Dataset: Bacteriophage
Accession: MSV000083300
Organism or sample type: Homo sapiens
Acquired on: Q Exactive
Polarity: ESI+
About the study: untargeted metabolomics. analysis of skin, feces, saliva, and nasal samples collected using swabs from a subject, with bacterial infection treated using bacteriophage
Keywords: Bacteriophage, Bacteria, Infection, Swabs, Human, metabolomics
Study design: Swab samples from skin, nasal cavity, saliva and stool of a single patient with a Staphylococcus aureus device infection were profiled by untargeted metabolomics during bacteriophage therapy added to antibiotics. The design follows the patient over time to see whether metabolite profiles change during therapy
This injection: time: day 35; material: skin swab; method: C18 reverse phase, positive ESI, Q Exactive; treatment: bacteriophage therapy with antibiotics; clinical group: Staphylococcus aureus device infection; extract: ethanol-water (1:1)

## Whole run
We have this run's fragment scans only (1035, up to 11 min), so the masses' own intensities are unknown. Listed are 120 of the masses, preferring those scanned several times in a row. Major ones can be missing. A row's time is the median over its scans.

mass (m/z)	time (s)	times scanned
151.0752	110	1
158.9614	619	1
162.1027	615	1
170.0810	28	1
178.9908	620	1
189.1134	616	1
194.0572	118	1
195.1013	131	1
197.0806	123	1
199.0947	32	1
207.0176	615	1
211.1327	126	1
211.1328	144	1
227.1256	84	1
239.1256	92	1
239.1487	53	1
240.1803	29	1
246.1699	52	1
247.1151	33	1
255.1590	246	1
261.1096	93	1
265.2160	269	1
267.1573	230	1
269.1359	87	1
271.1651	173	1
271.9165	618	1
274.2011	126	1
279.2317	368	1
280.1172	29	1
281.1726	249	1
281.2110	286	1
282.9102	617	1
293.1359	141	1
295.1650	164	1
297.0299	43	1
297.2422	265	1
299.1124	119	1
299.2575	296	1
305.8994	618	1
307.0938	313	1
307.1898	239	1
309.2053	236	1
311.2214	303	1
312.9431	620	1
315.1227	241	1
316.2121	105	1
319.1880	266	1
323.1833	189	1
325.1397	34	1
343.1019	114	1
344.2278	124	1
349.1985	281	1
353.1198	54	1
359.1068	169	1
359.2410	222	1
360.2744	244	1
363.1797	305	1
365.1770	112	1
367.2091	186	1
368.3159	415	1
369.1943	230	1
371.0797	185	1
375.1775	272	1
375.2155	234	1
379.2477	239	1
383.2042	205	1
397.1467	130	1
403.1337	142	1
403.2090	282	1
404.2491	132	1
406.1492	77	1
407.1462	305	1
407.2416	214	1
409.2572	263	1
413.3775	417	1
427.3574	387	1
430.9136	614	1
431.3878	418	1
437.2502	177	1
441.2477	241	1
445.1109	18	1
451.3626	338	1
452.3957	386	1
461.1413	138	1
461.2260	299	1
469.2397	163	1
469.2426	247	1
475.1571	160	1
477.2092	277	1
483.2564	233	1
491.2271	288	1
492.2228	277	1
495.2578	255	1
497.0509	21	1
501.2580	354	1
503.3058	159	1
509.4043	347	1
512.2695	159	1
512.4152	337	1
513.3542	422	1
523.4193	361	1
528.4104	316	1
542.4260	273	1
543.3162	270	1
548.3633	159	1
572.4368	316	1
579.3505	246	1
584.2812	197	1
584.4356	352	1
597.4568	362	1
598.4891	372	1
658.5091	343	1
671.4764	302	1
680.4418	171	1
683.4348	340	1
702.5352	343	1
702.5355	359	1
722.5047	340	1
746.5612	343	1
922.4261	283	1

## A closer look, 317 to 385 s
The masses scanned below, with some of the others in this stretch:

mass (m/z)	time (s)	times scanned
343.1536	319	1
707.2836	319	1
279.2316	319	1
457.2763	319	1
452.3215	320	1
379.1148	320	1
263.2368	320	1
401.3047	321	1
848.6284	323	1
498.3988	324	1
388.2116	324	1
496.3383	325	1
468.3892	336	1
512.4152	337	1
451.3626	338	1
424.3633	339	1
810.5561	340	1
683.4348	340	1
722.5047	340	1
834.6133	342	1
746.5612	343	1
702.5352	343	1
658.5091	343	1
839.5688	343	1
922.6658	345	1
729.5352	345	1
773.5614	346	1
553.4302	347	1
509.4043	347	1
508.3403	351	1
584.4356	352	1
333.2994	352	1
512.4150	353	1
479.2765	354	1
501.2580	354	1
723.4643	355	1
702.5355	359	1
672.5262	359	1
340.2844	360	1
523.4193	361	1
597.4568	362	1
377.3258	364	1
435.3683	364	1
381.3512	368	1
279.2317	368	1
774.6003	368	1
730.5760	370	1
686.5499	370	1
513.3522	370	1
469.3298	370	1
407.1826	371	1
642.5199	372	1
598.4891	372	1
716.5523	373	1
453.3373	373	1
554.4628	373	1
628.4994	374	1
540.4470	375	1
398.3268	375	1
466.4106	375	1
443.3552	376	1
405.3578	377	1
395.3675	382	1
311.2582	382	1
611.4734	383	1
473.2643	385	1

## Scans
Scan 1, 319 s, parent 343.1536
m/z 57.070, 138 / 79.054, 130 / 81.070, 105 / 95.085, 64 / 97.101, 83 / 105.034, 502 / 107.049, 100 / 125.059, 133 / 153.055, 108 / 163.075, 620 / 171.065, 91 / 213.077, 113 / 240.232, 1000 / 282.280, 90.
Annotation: Tentative composition C20H23O5+. (p = 0.57).
Fragment ions: 213.077 = C10H13O5+; 171.065 = C8H11O4+; 163.075 = C10H11O2+; 153.055 = C8H9O3+; 125.059 = C7H9O2+; 107.049 = C7H7O+; 105.034 = C7H5O+; 97.101 = C7H13+; 95.085 = C7H11+; 81.070 = C6H9+; 79.054 = C6H7+; 57.070 = C4H9+

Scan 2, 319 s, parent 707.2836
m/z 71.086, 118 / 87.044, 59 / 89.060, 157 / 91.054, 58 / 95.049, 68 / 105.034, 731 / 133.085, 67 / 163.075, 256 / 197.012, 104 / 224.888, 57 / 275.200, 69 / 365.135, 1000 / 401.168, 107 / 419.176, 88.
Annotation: Tentative composition C40H44NaO10+. This ion alone may not settle the call. (p = 0.59).
Fragment ions: 365.135 = C20H22NaO5+; 275.200 = C18H27O2+; 163.075 = C10H11O2+; 105.034 = C7H5O+; 95.049 = C6H7O+; 91.054 = C7H7+; 87.044 = C4H7O2+; 71.086 = C5H11+

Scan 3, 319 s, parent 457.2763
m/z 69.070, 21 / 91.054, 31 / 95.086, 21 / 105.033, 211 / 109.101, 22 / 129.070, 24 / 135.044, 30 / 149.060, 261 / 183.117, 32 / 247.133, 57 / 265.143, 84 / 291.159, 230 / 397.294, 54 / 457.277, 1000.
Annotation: [M+Na]+ of C22H42O8; best candidate, uncertain: Bis[2-(2-butoxyethoxy)ethyl] hexandioate, CCCCOCCOCCOC(=O)CCCCC(=O)OCCOCCOCCCC. This ion alone may not settle the call. (p = 0.66).
Fragment ions: 457.277 = C22H42NaO8+ (precursor); 247.133 = C15H19O3+; 183.117 = C14H15+; 149.060 = C9H9O2+; 135.044 = C8H7O2+; 129.070 = C10H9+; 109.101 = C8H13+; 105.033 = C7H5O+; 95.086 = C7H11+; 91.054 = C7H7+; 69.070 = C5H9+

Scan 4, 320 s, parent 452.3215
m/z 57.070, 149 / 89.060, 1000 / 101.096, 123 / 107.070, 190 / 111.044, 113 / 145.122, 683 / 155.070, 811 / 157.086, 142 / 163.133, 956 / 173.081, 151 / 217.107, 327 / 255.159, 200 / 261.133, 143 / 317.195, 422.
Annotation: Comes out with scan 3, and together they fit one molecule, C22H42O8, as [M+Na]+ there and [M+NH4]+ here. Likely Bis[2-(2-butoxyethoxy)ethyl] hexandioate, CCCCOCCOCCOC(=O)CCCCC(=O)OCCOCCOCCCC (C22H42O8, [M+NH4]+). (p = 0.70).
Fragment ions: 217.107 = C10H17O5+; 173.081 = C8H13O4+; 163.133 = C8H19O3+ (piece *OCCOCCOCCCC); 157.086 = C8H13O3+; 155.070 = C8H11O3+; 145.122 = C8H17O2+ (piece *CCOCCOCCCC); 111.044 = C6H7O2+; 107.070 = C4H11O3+; 101.096 = C6H13O+ (piece *CCOCCCC); 89.060 = C4H9O2+; 57.070 = C4H9+ (piece *CCCC)
Structure candidates for C22H42O8 [M+NH4]+, most likely first: 0.70 Bis[2-(2-butoxyethoxy)ethyl] hexandioate, CCCCOCCOCCOC(=O)CCCCC(=O)OCCOCCOCCCC; 0.03 bis[2-(2-butoxyethoxy)ethyl] 2-propylpropanedioate, CCCCOCCOCCOC(=O)C(CCC)C(=O)OCCOCCOCCCC; 0.27 none of these

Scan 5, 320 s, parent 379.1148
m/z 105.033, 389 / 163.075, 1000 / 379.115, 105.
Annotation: Tentative composition C20H20NaO6+. (p = 0.68).
Fragment ions: 379.115 = C20H20NaO6+ (precursor); 163.075 = C10H11O2+; 105.033 = C7H5O+

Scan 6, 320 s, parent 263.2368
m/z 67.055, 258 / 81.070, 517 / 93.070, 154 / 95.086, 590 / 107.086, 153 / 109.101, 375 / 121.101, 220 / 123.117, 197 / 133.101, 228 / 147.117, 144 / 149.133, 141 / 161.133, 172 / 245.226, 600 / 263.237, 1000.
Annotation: Ion formula C18H31O+; adduct and structure open. (p = 1.00).
Fragment ions: 263.237 = C18H31O+ (precursor); 245.226 = C18H29+ (H2O lost); 161.133 = C12H17+; 149.133 = C11H17+; 147.117 = C11H15+; 133.101 = C10H13+; 123.117 = C9H15+; 121.101 = C9H13+; 109.101 = C8H13+; 107.086 = C8H11+; 95.086 = C7H11+; 93.070 = C7H9+; 81.070 = C6H9+; 67.055 = C5H7+

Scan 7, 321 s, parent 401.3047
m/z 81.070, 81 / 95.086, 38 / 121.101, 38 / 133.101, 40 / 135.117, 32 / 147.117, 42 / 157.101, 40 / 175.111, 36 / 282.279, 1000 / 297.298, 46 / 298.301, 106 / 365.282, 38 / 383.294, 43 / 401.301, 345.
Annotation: Ion formula C26H41O3+; adduct and structure open. Some main peaks are unassigned, so the spectrum may be mixed.

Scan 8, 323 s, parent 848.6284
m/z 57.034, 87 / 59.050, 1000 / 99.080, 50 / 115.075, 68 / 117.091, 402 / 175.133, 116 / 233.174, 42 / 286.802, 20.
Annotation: Likely CC(O)COC(C)COC(C)COC(C)COC(C)COC(C)COC(C)COC(C)COC(C)COC(C)COC(C)COC(C)COC(C)COC(C)CO (C42H86O15, [M+NH4]+). (p = 0.77). Likely class: Organooxygen compounds.
Fragment ions: 175.133 = C9H19O3+; 117.091 = C6H13O2+; 115.075 = C6H11O2+; 99.080 = C6H11O+; 59.050 = C3H7O+; 57.034 = C3H5O+
Structure candidates for C42H86O15 [M+NH4]+, most likely first: 0.77 CC(O)COC(C)COC(C)COC(C)COC(C)COC(C)COC(C)COC(C)COC(C)COC(C)COC(C)COC(C)COC(C)COC(C)CO; 0.23 none of these

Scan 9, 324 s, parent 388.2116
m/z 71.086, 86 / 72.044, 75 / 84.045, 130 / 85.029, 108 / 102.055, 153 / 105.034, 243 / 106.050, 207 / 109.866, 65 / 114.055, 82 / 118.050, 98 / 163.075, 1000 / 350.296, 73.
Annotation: Tentative composition C22H30NO5+. (p = 0.87).
Fragment ions: 163.075 = C10H11O2+; 118.050 = C4H8NO3+; 114.055 = C5H8NO2+; 106.050 = C3H8NO3+; 105.034 = C7H5O+; 102.055 = C4H8NO2+; 85.029 = C4H5O2+; 84.045 = C4H6NO+; 72.044 = C3H6NO+; 71.086 = C5H11+

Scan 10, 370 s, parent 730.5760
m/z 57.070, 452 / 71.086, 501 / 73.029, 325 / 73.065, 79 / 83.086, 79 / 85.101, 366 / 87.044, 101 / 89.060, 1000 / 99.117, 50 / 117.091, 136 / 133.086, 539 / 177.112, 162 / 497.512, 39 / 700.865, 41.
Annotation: Low-mass fragments fit 133.086 C6H13O3+, 117.091 C6H13O2+, 89.060 C4H9O2+, 87.044 C4H7O2+, 85.101 C6H13+, 83.086 C6H11+, 73.065 C4H9O+, 73.029 C3H5O2+, 71.086 C5H11+.

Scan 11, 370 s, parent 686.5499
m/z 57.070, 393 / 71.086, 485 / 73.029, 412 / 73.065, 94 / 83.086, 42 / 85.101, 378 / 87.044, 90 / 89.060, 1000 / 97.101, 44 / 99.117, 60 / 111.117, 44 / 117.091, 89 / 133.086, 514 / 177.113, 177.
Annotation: Low-mass fragments fit 133.086 C6H13O3+, 117.091 C6H13O2+, 99.117 C7H15+, 89.060 C4H9O2+, 87.044 C4H7O2+, 85.101 C6H13+, 73.065 C4H9O+, 73.029 C3H5O2+, 71.086 C5H11+.

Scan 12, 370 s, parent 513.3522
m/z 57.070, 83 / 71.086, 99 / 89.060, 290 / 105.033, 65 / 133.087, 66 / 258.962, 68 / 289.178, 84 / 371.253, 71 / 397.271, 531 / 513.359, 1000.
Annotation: Low-mass fragments fit 89.060 C4H9O2+, 71.086 C5H11+.

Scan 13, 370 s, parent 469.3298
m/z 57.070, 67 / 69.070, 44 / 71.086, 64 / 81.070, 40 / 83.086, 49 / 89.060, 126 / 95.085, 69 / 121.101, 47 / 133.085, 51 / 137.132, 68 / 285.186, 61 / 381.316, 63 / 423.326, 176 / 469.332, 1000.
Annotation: C28H46NaO4+; most likely C28H46O4 as [M+Na]+. No structure assigned. This scan alone may not settle the call. (p = 0.71).
Fragment ions: 469.332 = C28H46NaO4+ (precursor); 137.132 = C10H17+; 121.101 = C9H13+; 95.085 = C7H11+; 83.086 = C6H11+; 81.070 = C6H9+; 71.086 = C5H11+; 69.070 = C5H9+; 57.070 = C4H9+

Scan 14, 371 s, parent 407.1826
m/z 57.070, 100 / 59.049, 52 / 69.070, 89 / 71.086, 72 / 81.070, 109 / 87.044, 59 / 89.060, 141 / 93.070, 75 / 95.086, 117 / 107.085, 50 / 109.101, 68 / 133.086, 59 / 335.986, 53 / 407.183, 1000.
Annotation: Tentative composition C23H28NaO5+. This scan alone may not settle the call. (p = 0.69).
Fragment ions: 407.183 = C23H28NaO5+ (precursor); 109.101 = C8H13+; 107.085 = C8H11+; 95.086 = C7H11+; 93.070 = C7H9+; 87.044 = C4H7O2+; 81.070 = C6H9+; 71.086 = C5H11+; 69.070 = C5H9+; 59.049 = C3H7O+; 57.070 = C4H9+

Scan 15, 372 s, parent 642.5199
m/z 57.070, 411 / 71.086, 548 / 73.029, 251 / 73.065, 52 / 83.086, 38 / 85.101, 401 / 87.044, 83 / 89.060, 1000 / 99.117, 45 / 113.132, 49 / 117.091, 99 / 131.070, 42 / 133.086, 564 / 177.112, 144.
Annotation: Low-mass fragments fit 133.086 C6H13O3+, 117.091 C6H13O2+, 89.060 C4H9O2+, 87.044 C4H7O2+, 85.101 C6H13+, 73.065 C4H9O+, 73.029 C3H5O2+, 71.086 C5H11+, 57.070 C4H9+.

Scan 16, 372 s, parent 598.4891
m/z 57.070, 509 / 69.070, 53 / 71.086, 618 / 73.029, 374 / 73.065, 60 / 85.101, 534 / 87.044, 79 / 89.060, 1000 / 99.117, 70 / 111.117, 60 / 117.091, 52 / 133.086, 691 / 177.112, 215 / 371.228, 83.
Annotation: [M+NH4]+ of C31H64O9; a weak lead is CCCCCCCCCCCCCCCOCCOCCOCCOCCOCCOCCOCCOCCO or something close to it. (p = 0.64). Likely class: Organooxygen compounds.
Fragment ions: 371.228 = C16H35O9+; 117.091 = C6H13O2+; 111.117 = C8H15+; 99.117 = C7H15+; 87.044 = C4H7O2+; 85.101 = C6H13+; 73.065 = C4H9O+; 73.029 = C3H5O2+; 71.086 = C5H11+; 69.070 = C5H9+; 57.070 = C4H9+

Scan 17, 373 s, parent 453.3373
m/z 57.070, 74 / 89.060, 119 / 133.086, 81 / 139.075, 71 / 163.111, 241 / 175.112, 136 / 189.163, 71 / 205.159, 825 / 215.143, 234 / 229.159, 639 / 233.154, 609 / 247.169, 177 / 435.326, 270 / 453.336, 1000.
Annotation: Ion formula C30H45O3+; adduct and structure open. This scan alone may not settle the call. (p = 0.96).
Fragment ions: 453.336 = C30H45O3+ (precursor); 435.326 = C30H43O2+ (H2O lost); 247.169 = C16H23O2+; 233.154 = C15H21O2+; 229.159 = C16H21O+; 215.143 = C15H19O+; 205.159 = C14H21O+; 189.163 = C14H21+; 175.112 = C12H15O+; 163.111 = C11H15O+; 139.075 = C8H11O2+; 57.070 = C4H9+

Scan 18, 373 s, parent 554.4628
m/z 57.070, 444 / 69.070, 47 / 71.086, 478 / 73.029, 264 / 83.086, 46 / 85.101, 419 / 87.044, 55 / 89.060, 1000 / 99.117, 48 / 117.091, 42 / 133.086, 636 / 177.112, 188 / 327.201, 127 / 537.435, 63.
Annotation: [M+NH4]+ of C29H60O8; a weak lead is CCCCCCCCCCCCCCCOCCOCCOCCOCCOCCOCCOCCO or something close to it. (p = 0.65). Likely class: Organooxygen compounds.
Fragment ions: 537.435 = C29H61O8+ (NH3 lost); 327.201 = C14H31O8+; 117.091 = C6H13O2+; 99.117 = C7H15+; 87.044 = C4H7O2+; 85.101 = C6H13+; 83.086 = C6H11+; 73.029 = C3H5O2+; 71.086 = C5H11+; 69.070 = C5H9+; 57.070 = C4H9+

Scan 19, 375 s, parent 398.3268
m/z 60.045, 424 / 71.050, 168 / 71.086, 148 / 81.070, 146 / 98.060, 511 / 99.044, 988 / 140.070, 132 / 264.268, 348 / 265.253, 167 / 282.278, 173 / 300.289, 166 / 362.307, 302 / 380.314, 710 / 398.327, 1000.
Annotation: Tentatively the lipid Cer 23:1;O4 (C23H45NO5, [M+H-H2O]+). (p = 0.71).
Fragment ions: 398.327 = C23H44NO4+ (precursor); 300.289 = C18H38NO2+ (C5H6O2 lost); 282.278 = C18H36NO+; 265.253 = C18H33O+; 264.268 = C18H34N+; 140.070 = C7H10NO2+; 99.044 = C5H7O2+; 98.060 = C5H8NO+; 81.070 = C6H9+; 71.086 = C5H11+; 71.050 = C4H7O+; 60.045 = C2H6NO+

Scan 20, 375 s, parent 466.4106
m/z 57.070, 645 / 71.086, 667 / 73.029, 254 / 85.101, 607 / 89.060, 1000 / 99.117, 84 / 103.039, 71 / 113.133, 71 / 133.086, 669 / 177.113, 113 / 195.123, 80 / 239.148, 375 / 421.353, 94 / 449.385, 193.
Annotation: [M+NH4]+ of C25H52O6; a weak lead is CCCCCCCCCCCCCCCOCCOCCOCCOCCOCCO or something close to it. (p = 0.56). Likely class: Organooxygen compounds.
Fragment ions: 421.353 = C23H49O6+ (C2H7N lost); 239.148 = C10H23O6+; 195.123 = C8H19O5+; 113.133 = C8H17+; 103.039 = C4H7O3+; 99.117 = C7H15+; 85.101 = C6H13+; 73.029 = C3H5O2+; 71.086 = C5H11+; 57.070 = C4H9+

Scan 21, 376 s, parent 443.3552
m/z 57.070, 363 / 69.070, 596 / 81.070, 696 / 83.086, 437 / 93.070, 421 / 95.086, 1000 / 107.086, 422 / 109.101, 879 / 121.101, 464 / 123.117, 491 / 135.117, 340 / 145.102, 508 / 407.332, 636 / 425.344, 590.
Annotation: Ranked ion formulas (unconfirmed): C26H51O3S+, score 0.95. If C26H51O3S+: assigned product ions: 425.344 C26H49O2S+, 145.102 C11H13+, 135.117 C10H15+, 123.117 C9H15+, 121.101 C9H13+, 109.101 C8H13+, 107.086 C8H11+, 95.086 C7H11+, 93.070 C7H9+, 83.086 C6H11+, 81.070 C6H9+, 69.070 C5H9+, 57.070 C4H9+. Losses from the precursor: H2O to 425.344.

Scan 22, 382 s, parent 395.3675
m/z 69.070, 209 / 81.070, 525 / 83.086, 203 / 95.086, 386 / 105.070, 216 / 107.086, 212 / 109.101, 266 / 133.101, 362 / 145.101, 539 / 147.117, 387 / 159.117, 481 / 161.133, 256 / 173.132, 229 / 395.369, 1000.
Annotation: C29H47+; most likely C29H50O2 as [M+H-2H2O]+. No structure assigned. (p = 0.86). Likely class: Steroids and steroid derivatives.
Fragment ions: 395.369 = C29H47+ (precursor); 173.132 = C13H17+; 161.133 = C12H17+; 159.117 = C12H15+; 147.117 = C11H15+; 145.101 = C11H13+; 133.101 = C10H13+; 109.101 = C8H13+; 107.086 = C8H11+; 105.070 = C8H9+; 95.086 = C7H11+; 83.086 = C6H11+; 81.070 = C6H9+; 69.070 = C5H9+

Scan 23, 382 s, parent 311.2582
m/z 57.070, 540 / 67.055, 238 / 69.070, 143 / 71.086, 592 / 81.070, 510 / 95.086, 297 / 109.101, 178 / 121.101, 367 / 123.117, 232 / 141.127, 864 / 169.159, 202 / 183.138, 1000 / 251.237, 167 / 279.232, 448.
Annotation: C19H35O3+; most likely C19H34O3 as [M+H]+. No structure assigned. (p = 0.79).
Fragment ions: 279.232 = C18H31O2+ (CH4O lost); 251.237 = C17H31O+ (C2H4O2 lost); 183.138 = C11H19O2+; 169.159 = C11H21O+; 141.127 = C9H17O+; 123.117 = C9H15+; 121.101 = C9H13+; 109.101 = C8H13+; 95.086 = C7H11+; 81.070 = C6H9+; 71.086 = C5H11+; 69.070 = C5H9+; 67.055 = C5H7+; 57.070 = C4H9+

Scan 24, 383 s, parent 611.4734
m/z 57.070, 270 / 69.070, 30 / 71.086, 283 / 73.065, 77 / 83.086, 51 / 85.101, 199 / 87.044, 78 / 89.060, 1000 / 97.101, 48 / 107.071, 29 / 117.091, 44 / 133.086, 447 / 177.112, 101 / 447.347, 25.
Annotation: [M+H]+ of C32H66O10; a weak lead is CCCCCCCCCCCCCCOCCOCCOCCOCCOCCOCCOCCOCCOCCO or something close to it. (p = 0.56). Likely class: Organooxygen compounds.
Fragment ions: 177.112 = C8H17O4+; 133.086 = C6H13O3+; 117.091 = C6H13O2+; 97.101 = C7H13+; 89.060 = C4H9O2+; 87.044 = C4H7O2+; 85.101 = C6H13+; 83.086 = C6H11+; 73.065 = C4H9O+; 71.086 = C5H11+; 57.070 = C4H9+

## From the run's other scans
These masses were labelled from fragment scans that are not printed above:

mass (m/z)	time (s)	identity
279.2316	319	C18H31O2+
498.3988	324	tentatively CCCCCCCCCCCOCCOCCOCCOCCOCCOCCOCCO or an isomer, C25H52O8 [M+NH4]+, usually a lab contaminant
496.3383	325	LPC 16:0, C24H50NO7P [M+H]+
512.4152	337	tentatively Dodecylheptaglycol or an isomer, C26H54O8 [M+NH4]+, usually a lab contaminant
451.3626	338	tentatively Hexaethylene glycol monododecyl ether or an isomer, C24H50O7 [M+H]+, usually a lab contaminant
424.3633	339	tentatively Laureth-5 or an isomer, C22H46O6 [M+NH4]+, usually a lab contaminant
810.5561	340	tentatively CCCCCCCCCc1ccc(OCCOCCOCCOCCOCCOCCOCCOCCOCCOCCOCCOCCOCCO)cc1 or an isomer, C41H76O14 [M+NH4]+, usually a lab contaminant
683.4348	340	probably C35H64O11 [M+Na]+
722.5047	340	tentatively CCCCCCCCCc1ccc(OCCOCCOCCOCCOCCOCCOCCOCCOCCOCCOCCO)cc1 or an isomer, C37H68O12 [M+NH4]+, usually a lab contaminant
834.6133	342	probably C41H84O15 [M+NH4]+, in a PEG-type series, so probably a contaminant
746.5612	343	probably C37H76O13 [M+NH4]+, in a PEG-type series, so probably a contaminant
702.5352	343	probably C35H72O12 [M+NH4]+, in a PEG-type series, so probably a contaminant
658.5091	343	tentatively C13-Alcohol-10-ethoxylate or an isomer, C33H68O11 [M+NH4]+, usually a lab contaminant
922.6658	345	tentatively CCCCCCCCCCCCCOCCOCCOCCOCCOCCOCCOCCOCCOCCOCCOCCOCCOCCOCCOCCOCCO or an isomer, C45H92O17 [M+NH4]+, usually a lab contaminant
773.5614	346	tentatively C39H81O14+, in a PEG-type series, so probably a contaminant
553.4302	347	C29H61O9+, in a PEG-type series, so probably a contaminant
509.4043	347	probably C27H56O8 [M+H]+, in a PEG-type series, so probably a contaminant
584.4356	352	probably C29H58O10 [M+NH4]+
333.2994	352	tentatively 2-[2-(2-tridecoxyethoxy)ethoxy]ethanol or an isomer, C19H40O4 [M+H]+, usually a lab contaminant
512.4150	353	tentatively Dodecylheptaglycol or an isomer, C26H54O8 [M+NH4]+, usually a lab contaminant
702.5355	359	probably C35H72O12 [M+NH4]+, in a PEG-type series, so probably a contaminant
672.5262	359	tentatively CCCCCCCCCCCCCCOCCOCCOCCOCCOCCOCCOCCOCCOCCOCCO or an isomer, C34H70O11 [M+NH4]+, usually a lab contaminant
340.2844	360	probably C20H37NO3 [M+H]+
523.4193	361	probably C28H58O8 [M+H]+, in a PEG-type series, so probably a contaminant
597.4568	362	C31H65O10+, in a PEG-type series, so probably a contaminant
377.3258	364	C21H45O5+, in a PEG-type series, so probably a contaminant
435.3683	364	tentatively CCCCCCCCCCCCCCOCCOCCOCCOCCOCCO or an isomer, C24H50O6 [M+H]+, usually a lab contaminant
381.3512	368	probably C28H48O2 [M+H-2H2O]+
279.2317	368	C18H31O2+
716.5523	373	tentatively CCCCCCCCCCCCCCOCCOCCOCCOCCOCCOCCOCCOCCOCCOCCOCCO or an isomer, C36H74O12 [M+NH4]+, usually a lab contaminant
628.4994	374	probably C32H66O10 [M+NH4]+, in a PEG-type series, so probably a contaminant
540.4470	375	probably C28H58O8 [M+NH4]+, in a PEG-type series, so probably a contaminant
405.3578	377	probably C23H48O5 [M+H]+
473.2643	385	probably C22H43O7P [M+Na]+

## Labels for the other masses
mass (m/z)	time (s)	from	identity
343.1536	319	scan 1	tentatively C20H23O5+
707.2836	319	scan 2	tentatively C40H44NaO10+
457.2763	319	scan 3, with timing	probably [M+Na]+ of the molecule that gives 452.3215 (likely Bis[2-(2-butoxyethoxy)ethyl] hexandioate), usually a lab contaminant
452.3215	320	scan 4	likely Bis[2-(2-butoxyethoxy)ethyl] hexandioate, C22H42O8 [M+NH4]+, usually a lab contaminant
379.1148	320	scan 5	tentatively C20H20NaO6+
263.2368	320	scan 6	C18H31O+
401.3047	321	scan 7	probably C26H41O3+ (the spectrum may be mixed)
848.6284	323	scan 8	likely CC(O)COC(C)COC(C)COC(C)COC(C)COC(C)COC(C)COC(C)COC(C)COC(C)COC(C)COC(C)COC(C)COC(C)CO, C42H86O15 [M+NH4]+, usually a lab contaminant
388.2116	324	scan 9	tentatively C22H30NO5+
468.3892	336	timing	probably [M+NH4]+ of the molecule that gives 451.3626 (tentatively Hexaethylene glycol monododecyl ether or an isomer), usually a lab contaminant
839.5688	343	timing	probably [M+Na]+ of the molecule that gives 834.6133 (C41H84O15), in a PEG-type series, so probably a contaminant
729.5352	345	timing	probably [M+H]+ of the molecule that gives 746.5612 (C37H76O13), in a PEG-type series, so probably a contaminant
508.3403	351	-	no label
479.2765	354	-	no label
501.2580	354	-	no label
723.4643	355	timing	probably [M+K]+ of the molecule that gives 702.5355 (C35H72O12), in a PEG-type series, so probably a contaminant
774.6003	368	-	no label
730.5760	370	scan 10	no label
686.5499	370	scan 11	no label
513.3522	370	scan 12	no label
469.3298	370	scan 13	probably C28H46O4 [M+Na]+
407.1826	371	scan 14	tentatively C23H28NaO5+
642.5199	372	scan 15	no label
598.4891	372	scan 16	tentatively CCCCCCCCCCCCCCCOCCOCCOCCOCCOCCOCCOCCOCCO or an isomer, C31H64O9 [M+NH4]+, usually a lab contaminant
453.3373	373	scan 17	probably C30H45O3+
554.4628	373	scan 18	tentatively CCCCCCCCCCCCCCCOCCOCCOCCOCCOCCOCCOCCO or an isomer, C29H60O8 [M+NH4]+, usually a lab contaminant
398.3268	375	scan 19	tentatively Cer 23:1;O4, C23H45NO5 [M+H-H2O]+
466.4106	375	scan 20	tentatively CCCCCCCCCCCCCCCOCCOCCOCCOCCOCCO or an isomer, C25H52O6 [M+NH4]+, usually a lab contaminant
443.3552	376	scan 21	no label
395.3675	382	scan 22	probably C29H50O2 [M+H-2H2O]+
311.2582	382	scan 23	probably C19H34O3 [M+H]+
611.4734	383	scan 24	tentatively CCCCCCCCCCCCCCOCCOCCOCCOCCOCCOCCOCCOCCOCCO or an isomer, C32H66O10 [M+H]+, usually a lab contaminant

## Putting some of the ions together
- At 320 s, 2 masses probably come from one molecule, likely Bis[2-(2-butoxyethoxy)ethyl] hexandioate (C22H42O8), usually a lab contaminant: 452.3215 [M+NH4]+ and 457.2763 [M+Na]+.
- At 338 s, 2 masses probably come from one molecule, tentatively Hexaethylene glycol monododecyl ether or an isomer (C24H50O7), usually a lab contaminant: 451.3626 [M+H]+ and 468.3892 [M+NH4]+.
- At 342 s, 2 masses probably come from one molecule, C41H84O15, in a PEG-type series, so probably a contaminant: 834.6133 [M+NH4]+ and 839.5688 [M+Na]+.
- At 343 s, 2 masses probably come from one molecule, C37H76O13, in a PEG-type series, so probably a contaminant: 746.5612 [M+NH4]+ and 729.5352 [M+H]+.
- At 359 s, 2 masses probably come from one molecule, C35H72O12, in a PEG-type series, so probably a contaminant: 702.5355 [M+NH4]+ and 723.4643 [M+K]+.